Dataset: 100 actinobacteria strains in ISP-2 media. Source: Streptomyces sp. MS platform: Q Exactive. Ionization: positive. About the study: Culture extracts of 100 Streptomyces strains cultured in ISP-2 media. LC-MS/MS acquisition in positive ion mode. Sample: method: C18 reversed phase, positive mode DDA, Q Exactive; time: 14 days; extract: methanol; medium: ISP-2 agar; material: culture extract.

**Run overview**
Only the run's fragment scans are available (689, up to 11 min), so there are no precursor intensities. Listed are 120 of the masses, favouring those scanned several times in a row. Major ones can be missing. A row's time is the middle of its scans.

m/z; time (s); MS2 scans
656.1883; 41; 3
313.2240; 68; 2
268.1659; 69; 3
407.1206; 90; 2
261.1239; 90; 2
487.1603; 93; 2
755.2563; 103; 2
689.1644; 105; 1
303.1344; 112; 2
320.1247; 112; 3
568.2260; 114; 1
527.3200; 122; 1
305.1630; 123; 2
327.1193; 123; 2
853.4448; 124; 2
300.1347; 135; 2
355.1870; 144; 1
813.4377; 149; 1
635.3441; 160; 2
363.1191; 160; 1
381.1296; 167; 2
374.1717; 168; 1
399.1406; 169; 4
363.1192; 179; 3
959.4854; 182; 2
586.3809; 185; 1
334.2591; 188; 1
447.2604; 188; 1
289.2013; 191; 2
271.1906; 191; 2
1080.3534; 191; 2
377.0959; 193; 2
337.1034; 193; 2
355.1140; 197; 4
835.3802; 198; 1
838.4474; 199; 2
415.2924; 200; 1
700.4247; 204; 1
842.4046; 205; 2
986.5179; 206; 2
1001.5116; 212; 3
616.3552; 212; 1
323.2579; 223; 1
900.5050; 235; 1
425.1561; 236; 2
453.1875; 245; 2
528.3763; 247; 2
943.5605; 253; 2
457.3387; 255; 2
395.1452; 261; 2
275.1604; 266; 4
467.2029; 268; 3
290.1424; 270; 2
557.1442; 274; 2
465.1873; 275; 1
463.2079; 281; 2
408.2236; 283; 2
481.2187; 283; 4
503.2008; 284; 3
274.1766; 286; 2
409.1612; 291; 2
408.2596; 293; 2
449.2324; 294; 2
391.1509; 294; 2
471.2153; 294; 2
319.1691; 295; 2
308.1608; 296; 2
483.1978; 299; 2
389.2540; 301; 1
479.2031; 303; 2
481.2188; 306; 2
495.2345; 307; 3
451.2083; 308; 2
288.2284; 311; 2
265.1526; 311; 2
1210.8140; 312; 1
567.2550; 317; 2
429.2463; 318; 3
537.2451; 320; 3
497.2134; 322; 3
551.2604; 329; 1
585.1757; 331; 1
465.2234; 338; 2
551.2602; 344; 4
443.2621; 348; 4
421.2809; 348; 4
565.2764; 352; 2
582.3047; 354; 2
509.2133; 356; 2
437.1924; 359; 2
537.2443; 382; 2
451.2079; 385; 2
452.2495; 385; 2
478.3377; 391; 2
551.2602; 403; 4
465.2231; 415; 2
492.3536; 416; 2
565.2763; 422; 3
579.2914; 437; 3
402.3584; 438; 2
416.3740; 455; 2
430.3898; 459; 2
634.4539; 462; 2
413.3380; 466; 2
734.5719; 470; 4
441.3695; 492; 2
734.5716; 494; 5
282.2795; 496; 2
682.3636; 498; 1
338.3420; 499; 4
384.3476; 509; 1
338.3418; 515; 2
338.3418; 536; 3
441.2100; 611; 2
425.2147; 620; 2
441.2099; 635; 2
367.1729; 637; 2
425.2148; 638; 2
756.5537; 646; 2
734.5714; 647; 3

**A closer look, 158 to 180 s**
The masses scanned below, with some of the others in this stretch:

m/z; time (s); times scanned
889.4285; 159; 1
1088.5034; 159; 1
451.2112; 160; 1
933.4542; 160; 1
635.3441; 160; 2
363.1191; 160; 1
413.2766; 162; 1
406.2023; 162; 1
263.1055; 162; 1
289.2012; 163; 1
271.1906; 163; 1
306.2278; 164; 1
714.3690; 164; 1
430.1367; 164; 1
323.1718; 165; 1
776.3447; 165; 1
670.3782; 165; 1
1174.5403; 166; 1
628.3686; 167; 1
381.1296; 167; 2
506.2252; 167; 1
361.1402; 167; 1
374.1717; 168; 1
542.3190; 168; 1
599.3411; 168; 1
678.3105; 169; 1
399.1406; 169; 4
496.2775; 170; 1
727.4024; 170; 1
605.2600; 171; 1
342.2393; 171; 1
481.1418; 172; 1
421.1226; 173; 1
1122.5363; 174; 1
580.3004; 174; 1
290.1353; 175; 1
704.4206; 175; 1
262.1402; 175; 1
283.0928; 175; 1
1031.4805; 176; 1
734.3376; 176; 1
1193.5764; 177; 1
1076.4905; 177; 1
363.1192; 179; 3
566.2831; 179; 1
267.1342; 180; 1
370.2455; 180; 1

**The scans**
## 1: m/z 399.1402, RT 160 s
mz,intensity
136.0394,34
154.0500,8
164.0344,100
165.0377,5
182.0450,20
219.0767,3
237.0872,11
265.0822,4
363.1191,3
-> C17H23N2O9+; most likely C17H22N2O9 as [M+H]+. No structure assigned.
Fragment ions: 265.0822 C12H13N2O5+ (C5H10O4 lost); 237.0872 C11H13N2O4+ (C6H10O5 lost); 182.0450 C8H8NO4+; 164.0344 C8H6NO3+; 154.0500 C7H8NO3+; 136.0394 C7H6NO2+

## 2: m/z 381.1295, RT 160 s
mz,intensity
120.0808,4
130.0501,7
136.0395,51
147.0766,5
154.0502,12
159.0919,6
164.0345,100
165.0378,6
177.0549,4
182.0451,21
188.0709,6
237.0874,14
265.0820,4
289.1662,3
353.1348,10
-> Elutes with scan 1, and together they fit one molecule, C17H22N2O9, as [M+H]+ there and [M+H-H2O]+ here. The ion is then C17H21N2O8+.
Fragment ions: 353.1348 C16H21N2O7+ (CO lost); 265.0820 C12H13N2O5+ (C5H8O3 lost); 237.0874 C11H13N2O4+ (C6H8O4 lost); 188.0709 C11H10NO2+ (C6H11NO6 lost); 182.0451 C8H8NO4+ (C9H13NO4 lost); 164.0345 C8H6NO3+; 159.0919 C10H11N2+; 154.0502 C7H8NO3+; 147.0766 C5H11N2O3+; 136.0395 C7H6NO2+; 130.0501 C5H8NO3+; 120.0808 C8H10N+
Chance of each structure for C17H20N2O8 [M+H]+: CC1OC(=O)C(NC(=O)c2cccc(NC=O)c2O)C(C)OC(=O)CC1O (in silico), p=0.11; other, p=0.89

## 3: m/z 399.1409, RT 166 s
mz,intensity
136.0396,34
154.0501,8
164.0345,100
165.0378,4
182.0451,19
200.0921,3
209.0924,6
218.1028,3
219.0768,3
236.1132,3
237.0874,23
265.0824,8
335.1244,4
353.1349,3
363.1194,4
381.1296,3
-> C17H23N2O9+; most likely C17H22N2O9 as [M+H]+. No structure assigned.
Fragment ions: 265.0824 C12H13N2O5+ (C5H10O4 lost); 237.0874 C11H13N2O4+ (C6H10O5 lost); 209.0924 C10H13N2O3+ (C7H10O6 lost); 182.0451 C8H8NO4+; 164.0345 C8H6NO3+; 154.0501 C7H8NO3+; 136.0396 C7H6NO2+

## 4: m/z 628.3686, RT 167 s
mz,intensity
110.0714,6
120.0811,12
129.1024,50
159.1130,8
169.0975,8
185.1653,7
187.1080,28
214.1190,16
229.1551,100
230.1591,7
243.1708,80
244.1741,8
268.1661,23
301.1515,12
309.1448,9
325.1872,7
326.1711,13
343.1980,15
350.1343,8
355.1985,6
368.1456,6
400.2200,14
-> By mass alone: 159.1130 C7H15N2O2+, 129.1024 C6H13N2O+, 120.0811 C8H10N+.

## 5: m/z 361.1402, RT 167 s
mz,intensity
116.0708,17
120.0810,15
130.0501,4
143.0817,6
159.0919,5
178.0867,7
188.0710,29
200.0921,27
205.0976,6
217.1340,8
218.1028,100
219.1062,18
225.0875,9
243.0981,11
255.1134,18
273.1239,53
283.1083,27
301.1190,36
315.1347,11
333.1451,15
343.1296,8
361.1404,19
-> Ion formula probably C18H21N2O6+.
Fragment ions: 361.1404 precursor; 343.1296 C18H19N2O5+ (H2O lost); 333.1451 C17H21N2O5+ (CO lost); 315.1347 C17H19N2O4+ (CH2O2 lost); 301.1190 C16H17N2O4+ (C2H4O2 lost); 283.1083 C16H15N2O3+ (C2H6O3 lost); 273.1239 C15H17N2O3+ (C3H4O3 lost); 255.1134 C15H15N2O2+ (C3H6O4 lost); 243.0981 C10H15N2O5+ (C8H6O lost); 225.0875 C10H13N2O4+ (C8H8O2 lost); 218.1028 C9H16NO5+ (C9H5NO lost); 217.1340 C13H17N2O+ (C5H4O5 lost); 205.0976 C11H13N2O2+ (C7H8O4 lost); 200.0921 C9H14NO4+ (C9H7NO2 lost); 188.0710 C11H10NO2+ (C7H11NO4 lost); 178.0867 C10H12NO2+ (C8H9NO4 lost); 159.0919 C10H11N2+; 143.0817 C6H11N2O2+; 130.0501 C5H8NO3+; 120.0810 C8H10N+; 116.0708 C5H10NO2+

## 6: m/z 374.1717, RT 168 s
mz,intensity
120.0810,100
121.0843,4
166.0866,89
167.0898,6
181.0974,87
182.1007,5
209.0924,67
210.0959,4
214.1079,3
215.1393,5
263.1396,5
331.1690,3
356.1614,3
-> C19H24N3O5+; most likely C19H23N3O5 as [M+H]+. No structure assigned.
Fragment ions: 263.1396 C14H19N2O3+ (C5H5NO2 lost); 215.1393 C10H19N2O3+ (C9H5NO2 lost); 209.0924 C10H13N2O3+ (C9H11NO2 lost); 181.0974 C9H13N2O2+ (C10H11NO3 lost); 166.0866 C9H12NO2+; 120.0810 C8H10N+
Chance of each structure for C19H23N3O5 [M+H]+: O=C1CCC(C(=O)N2CCCC2C(=O)NC(Cc2ccccc2)C(=O)O)N1 (in silico), p=0.12; O=C1CCC(C(=O)NC(Cc2ccccc2)C(=O)N2CCCC2C(=O)O)N1, p=0.05; other, p=0.83

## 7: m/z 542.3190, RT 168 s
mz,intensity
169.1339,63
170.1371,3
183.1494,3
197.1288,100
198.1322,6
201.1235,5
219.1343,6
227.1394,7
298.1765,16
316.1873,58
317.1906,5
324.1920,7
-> C25H44N5O8+; most likely C25H43N5O8 as [M+H]+. No structure assigned. This scan alone may not settle the call.
Fragment ions: 324.1920 C16H26N3O4+; 316.1873 C14H26N3O5+; 298.1765 C14H24N3O4+; 227.1394 C11H19N2O3+; 219.1343 C9H19N2O4+; 201.1235 C9H17N2O3+; 197.1288 C10H17N2O2+; 169.1339 C9H17N2O+

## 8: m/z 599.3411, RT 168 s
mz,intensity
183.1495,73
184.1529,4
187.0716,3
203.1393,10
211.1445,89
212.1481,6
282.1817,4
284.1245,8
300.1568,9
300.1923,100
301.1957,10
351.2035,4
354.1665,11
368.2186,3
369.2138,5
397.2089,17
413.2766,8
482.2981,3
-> Ion formula probably C27H47N6O9+.
Fragment ions: 397.2089 C18H29N4O6+; 354.1665 C16H24N3O6+; 300.1923 C14H26N3O4+; 284.1245 C12H18N3O5+; 211.1445 C11H19N2O2+; 203.1393 C9H19N2O3+; 183.1495 C10H19N2O+
Chance of each structure for C27H46N6O9 [M+H]+: CCC(C)C(NC(=O)C(C)NC(=O)C(NC(=O)C1CCCN1C(=O)C(CCC(=O)O)NC(=O)CN)C(C)CC)C(=O)O, p=0.07; CC(C)CC(NC(=O)C(CC(C)C)NC(=O)C1CCCN1)C(=O)NCC(=O)NC(CCC(=O)O)C(=O)NC(C)C(=O)O (in silico), p=0.03; other, p=0.90

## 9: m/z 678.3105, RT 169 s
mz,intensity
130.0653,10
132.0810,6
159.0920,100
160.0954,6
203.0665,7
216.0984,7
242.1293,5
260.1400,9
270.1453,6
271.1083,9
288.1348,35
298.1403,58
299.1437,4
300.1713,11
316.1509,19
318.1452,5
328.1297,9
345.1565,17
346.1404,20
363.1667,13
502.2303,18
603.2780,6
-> By mass alone: 159.0920 C10H11N2+, 132.0810 C9H10N+, 130.0653 C9H8N+. Often a marker: 159.0920 (tryptophan immonium); isomers are possible.

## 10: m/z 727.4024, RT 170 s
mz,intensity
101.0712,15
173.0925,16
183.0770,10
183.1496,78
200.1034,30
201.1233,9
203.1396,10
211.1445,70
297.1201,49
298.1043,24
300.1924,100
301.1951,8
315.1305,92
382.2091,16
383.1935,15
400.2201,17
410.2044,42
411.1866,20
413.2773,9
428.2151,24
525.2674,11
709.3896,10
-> C32H55N8O11+; most likely C32H54N8O11 as [M+H]+. No structure assigned. This scan alone may not settle the call.
Fragment ions: 709.3896 C32H53N8O10+ (H2O lost); 428.2151 C18H30N5O7+; 400.2201 C17H30N5O6+; 211.1445 C11H19N2O2+; 203.1396 C9H19N2O3+; 201.1233 C9H17N2O3+; 200.1034 C8H14N3O3+; 183.1496 C10H19N2O+; 183.0770 C8H11N2O3+; 173.0925 C7H13N2O3+; 101.0712 C4H9N2O+

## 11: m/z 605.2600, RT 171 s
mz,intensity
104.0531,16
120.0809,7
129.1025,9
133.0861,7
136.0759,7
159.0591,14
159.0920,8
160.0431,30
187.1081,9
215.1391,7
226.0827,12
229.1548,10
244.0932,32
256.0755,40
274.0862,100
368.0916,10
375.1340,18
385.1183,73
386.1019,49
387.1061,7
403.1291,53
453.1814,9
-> By mass alone: 159.0920 C10H11N2+, 136.0759 C8H10NO+, 133.0861 C6H13O3+, 129.1025 C6H13N2O+, 120.0809 C8H10N+.

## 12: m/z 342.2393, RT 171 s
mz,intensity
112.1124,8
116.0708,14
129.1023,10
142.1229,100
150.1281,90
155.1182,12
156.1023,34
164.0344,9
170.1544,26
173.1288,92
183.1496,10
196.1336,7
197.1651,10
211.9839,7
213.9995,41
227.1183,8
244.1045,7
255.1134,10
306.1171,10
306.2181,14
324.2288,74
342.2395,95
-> C17H32N3O4+; most likely C17H31N3O4 as [M+H]+. No structure assigned.
Fragment ions: 342.2395 precursor; 324.2288 C17H30N3O3+ (H2O lost); 306.2181 C17H28N3O2+ (2 H2O lost); 197.1651 C11H21N2O+ (C6H11NO3 lost); 196.1336 C11H18NO2+ (C6H14N2O2 lost); 183.1496 C10H19N2O+ (C7H13NO3 lost); 173.1288 C8H17N2O2+ (C9H15NO2 lost); 170.1544 C10H20NO+ (C7H12N2O3 lost); 164.0344 C8H6NO3+; 156.1023 C8H14NO2+ (C9H18N2O2 lost); 155.1182 C8H15N2O+ (C9H17NO3 lost); 150.1281 C10H16N+ (C7H16N2O4 lost); 142.1229 C8H16NO+; 129.1023 C6H13N2O+; 116.0708 C5H10NO2+; 112.1124 C7H14N+

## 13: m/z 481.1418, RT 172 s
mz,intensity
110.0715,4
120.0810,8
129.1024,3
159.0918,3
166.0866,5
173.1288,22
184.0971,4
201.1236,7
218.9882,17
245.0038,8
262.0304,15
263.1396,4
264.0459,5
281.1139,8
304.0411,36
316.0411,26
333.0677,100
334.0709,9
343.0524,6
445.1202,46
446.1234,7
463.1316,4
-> Losses from the precursor: 2 H2O to 445.1202. By mass alone: 120.0810 C8H10N+.

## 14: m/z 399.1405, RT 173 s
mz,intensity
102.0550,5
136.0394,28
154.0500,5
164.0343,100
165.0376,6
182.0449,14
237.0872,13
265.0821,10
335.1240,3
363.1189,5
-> C17H23N2O9+; most likely C17H22N2O9 as [M+H]+. No structure assigned.
Fragment ions: 363.1189 C17H19N2O7+ (2 H2O lost); 265.0821 C12H13N2O5+ (C5H10O4 lost); 237.0872 C11H13N2O4+ (C6H10O5 lost); 182.0449 C8H8NO4+; 164.0343 C8H6NO3+; 154.0500 C7H8NO3+; 136.0394 C7H6NO2+; 102.0550 C4H8NO2+

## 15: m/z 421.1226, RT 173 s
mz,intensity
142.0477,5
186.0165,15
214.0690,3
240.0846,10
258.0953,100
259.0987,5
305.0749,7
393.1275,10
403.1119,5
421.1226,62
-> This mass peaks at the same time as that of scan 1, and together they fit one molecule, C17H22N2O9, as [M+H]+ there and [M+Na]+ here. So this ion is probably C17H22N2NaO9+.
Fragment ions: 421.1226 precursor; 403.1119 C17H20N2NaO8+ (H2O lost); 393.1275 C16H22N2NaO8+ (CO lost); 305.0749 C12H14N2NaO6+ (C5H8O3 lost); 258.0953 C9H17NNaO6+ (C8H5NO3 lost); 240.0846 C9H15NNaO5+ (C8H7NO4 lost); 186.0165 C8H5NNaO3+; 142.0477 C4H9NNaO3+

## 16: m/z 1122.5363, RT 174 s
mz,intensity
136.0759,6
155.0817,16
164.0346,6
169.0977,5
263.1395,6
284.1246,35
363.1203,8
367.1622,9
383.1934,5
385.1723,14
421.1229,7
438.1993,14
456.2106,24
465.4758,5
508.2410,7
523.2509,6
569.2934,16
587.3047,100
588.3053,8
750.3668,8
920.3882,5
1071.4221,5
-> By mass alone: 155.0817 C7H11N2O2+, 136.0759 C8H10NO+.

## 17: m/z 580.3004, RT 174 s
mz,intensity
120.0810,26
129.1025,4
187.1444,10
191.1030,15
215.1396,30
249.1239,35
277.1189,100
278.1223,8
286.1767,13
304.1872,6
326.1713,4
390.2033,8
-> By mass alone: 120.0810 C8H10N+. Often a marker: 120.0810 (phenylalanine immonium); isomers are possible. Ranked ion formulas (unconfirmed): C32H42N3O7+ 0.10.

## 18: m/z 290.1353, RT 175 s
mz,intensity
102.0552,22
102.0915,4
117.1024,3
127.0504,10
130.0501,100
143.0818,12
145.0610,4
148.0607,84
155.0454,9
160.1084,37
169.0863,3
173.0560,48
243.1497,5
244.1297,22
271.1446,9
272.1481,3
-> C11H20N3O6+; most likely C11H19N3O6 as [M+H]+. No structure assigned. Likely class: Carboxylic acids and derivatives.
Fragment ions: 244.1297 C10H18N3O4+ (CH2O2 lost); 173.0560 C6H9N2O4+ (C5H11NO2 lost); 160.1084 C6H14N3O2+ (C5H6O4 lost); 155.0454 C6H7N2O3+ (C5H13NO3 lost); 148.0607 C5H10NO4+ (C6H10N2O2 lost); 143.0818 C6H11N2O2+ (C5H9NO4 lost); 130.0501 C5H8NO3+ (C6H12N2O3 lost); 127.0504 C5H7N2O2+ (C6H13NO4 lost); 102.0552 C4H8NO2+ (C7H12N2O4 lost)

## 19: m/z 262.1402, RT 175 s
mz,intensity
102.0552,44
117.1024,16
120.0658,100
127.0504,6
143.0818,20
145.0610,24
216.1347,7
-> C10H20N3O5+; most likely C10H19N3O5 as [M+H]+. No structure assigned.
Fragment ions: 216.1347 C9H18N3O3+ (CH2O2 lost); 145.0610 C5H9N2O3+ (C5H11NO2 lost); 143.0818 C6H11N2O2+ (C4H9NO3 lost); 127.0504 C5H7N2O2+ (C5H13NO3 lost); 120.0658 C4H10NO3+ (C6H10N2O2 lost); 117.1024 C5H13N2O+ (C5H7NO4 lost); 102.0552 C4H8NO2+ (C6H12N2O3 lost)

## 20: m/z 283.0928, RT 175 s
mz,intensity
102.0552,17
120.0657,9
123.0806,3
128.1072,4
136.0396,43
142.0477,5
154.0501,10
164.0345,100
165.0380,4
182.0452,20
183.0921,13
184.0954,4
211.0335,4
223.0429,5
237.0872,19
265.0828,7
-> C12H15N2O6+; most likely C12H14N2O6 as [M+H]+. No structure assigned. Likely class: Benzene and substituted derivatives.
Fragment ions: 265.0828 C12H13N2O5+ (H2O lost); 237.0872 C11H13N2O4+ (CH2O2 lost); 182.0452 C8H8NO4+ (C4H7NO2 lost); 164.0345 C8H6NO3+ (C4H9NO3 lost); 154.0501 C7H8NO3+ (C5H7NO3 lost); 136.0396 C7H6NO2+ (C5H9NO4 lost); 120.0657 C4H10NO3+ (C8H5NO3 lost); 102.0552 C4H8NO2+ (C8H7NO4 lost)
Chance of each structure for C12H14N2O6 [M+H]+: N-(3-formamido-2-hydroxybenzoyl)-l-threonine, CC(O)C(NC(=O)c1cccc(NC=O)c1O)C(=O)O, p=0.28; COC(=O)C(CO)NC(=O)c1cccc(NC=O)c1O, p=0.05; CC(OC(=O)c1cccc(NC=O)c1O)C(N)C(=O)O (in silico), p=0.04; other, p=0.63

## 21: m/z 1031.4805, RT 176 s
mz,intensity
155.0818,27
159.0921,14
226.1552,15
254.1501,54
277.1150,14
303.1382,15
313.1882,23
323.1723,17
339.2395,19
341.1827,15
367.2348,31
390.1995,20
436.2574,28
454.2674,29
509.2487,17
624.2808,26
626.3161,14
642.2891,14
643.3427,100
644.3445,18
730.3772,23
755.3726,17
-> By mass alone: 159.0921 C10H11N2+.

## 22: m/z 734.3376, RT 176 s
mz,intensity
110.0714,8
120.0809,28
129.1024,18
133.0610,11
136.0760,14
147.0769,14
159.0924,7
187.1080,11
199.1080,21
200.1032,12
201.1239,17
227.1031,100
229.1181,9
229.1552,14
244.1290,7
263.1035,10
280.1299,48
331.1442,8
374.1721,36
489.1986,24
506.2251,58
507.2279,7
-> By mass alone: 136.0760 C8H10NO+, 129.1024 C6H13N2O+, 120.0809 C8H10N+. Often a marker: 120.0809 (phenylalanine immonium); isomers are possible.

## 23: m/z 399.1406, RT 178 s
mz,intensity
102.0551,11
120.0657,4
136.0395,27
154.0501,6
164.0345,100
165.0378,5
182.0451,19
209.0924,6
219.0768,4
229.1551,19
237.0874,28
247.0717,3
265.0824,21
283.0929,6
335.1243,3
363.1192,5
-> C17H23N2O9+; most likely C17H22N2O9 as [M+H]+. No structure assigned.
Fragment ions: 363.1192 C17H19N2O7+ (2 H2O lost); 283.0929 C12H15N2O6+ (C5H8O3 lost); 265.0824 C12H13N2O5+ (C5H10O4 lost); 237.0874 C11H13N2O4+ (C6H10O5 lost); 209.0924 C10H13N2O3+ (C7H10O6 lost); 182.0451 C8H8NO4+; 164.0345 C8H6NO3+; 154.0501 C7H8NO3+; 136.0395 C7H6NO2+; 120.0657 C4H10NO3+; 102.0551 C4H8NO2+

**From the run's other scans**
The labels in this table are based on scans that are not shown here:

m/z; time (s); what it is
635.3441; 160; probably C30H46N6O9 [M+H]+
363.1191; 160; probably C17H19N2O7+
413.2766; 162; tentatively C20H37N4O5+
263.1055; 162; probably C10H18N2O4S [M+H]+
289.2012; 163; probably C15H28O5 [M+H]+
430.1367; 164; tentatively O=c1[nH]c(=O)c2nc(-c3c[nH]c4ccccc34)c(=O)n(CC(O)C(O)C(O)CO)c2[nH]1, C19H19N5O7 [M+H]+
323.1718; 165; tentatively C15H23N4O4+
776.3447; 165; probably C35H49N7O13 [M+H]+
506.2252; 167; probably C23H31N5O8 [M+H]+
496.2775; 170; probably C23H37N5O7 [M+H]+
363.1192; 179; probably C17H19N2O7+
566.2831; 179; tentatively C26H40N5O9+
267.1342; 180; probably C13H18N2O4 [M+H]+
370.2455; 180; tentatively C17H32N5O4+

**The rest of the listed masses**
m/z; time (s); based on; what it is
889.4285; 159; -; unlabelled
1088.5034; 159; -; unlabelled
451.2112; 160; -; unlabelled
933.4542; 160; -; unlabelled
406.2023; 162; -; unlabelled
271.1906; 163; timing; probably [M+H-H2O]+ of the molecule that gives 289.2012 (C15H28O5)
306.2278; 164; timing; probably [M+NH4]+ of the molecule that gives 289.2012 (C15H28O5)
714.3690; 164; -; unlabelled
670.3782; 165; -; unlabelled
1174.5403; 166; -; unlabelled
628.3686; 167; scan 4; unlabelled
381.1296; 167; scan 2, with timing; probably [M+H-H2O]+ of the molecule that gives 399.1406 (C17H22N2O9)
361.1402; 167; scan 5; tentatively C18H21N2O6+
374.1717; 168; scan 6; probably C19H23N3O5 [M+H]+
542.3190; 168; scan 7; probably C25H43N5O8 [M+H]+
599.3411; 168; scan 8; tentatively C27H47N6O9+
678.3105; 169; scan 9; unlabelled
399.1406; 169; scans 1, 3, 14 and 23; probably C17H22N2O9 [M+H]+
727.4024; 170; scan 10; probably C32H54N8O11 [M+H]+
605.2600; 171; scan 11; unlabelled
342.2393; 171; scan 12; probably C17H31N3O4 [M+H]+
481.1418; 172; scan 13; unlabelled
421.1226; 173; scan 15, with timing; probably [M+Na]+ of the molecule that gives 399.1406 (C17H22N2O9)
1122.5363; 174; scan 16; unlabelled
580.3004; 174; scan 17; unlabelled
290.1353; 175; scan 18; probably C11H19N3O6 [M+H]+
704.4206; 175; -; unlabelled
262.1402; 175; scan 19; probably C10H19N3O5 [M+H]+
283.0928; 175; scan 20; probably C12H14N2O6 [M+H]+
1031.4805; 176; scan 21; unlabelled
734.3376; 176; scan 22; unlabelled
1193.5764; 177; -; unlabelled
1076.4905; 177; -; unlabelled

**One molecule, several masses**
- At 163 s, 3 masses probably come from one molecule, C15H28O5: 289.2012 [M+H]+, 306.2278 [M+NH4]+ and 271.1906 [M+H-H2O]+.
- At 169 s, 3 masses probably come from one molecule, C17H22N2O9: 399.1406 [M+H]+, 421.1226 [M+Na]+ and 381.1296 [M+H-H2O]+.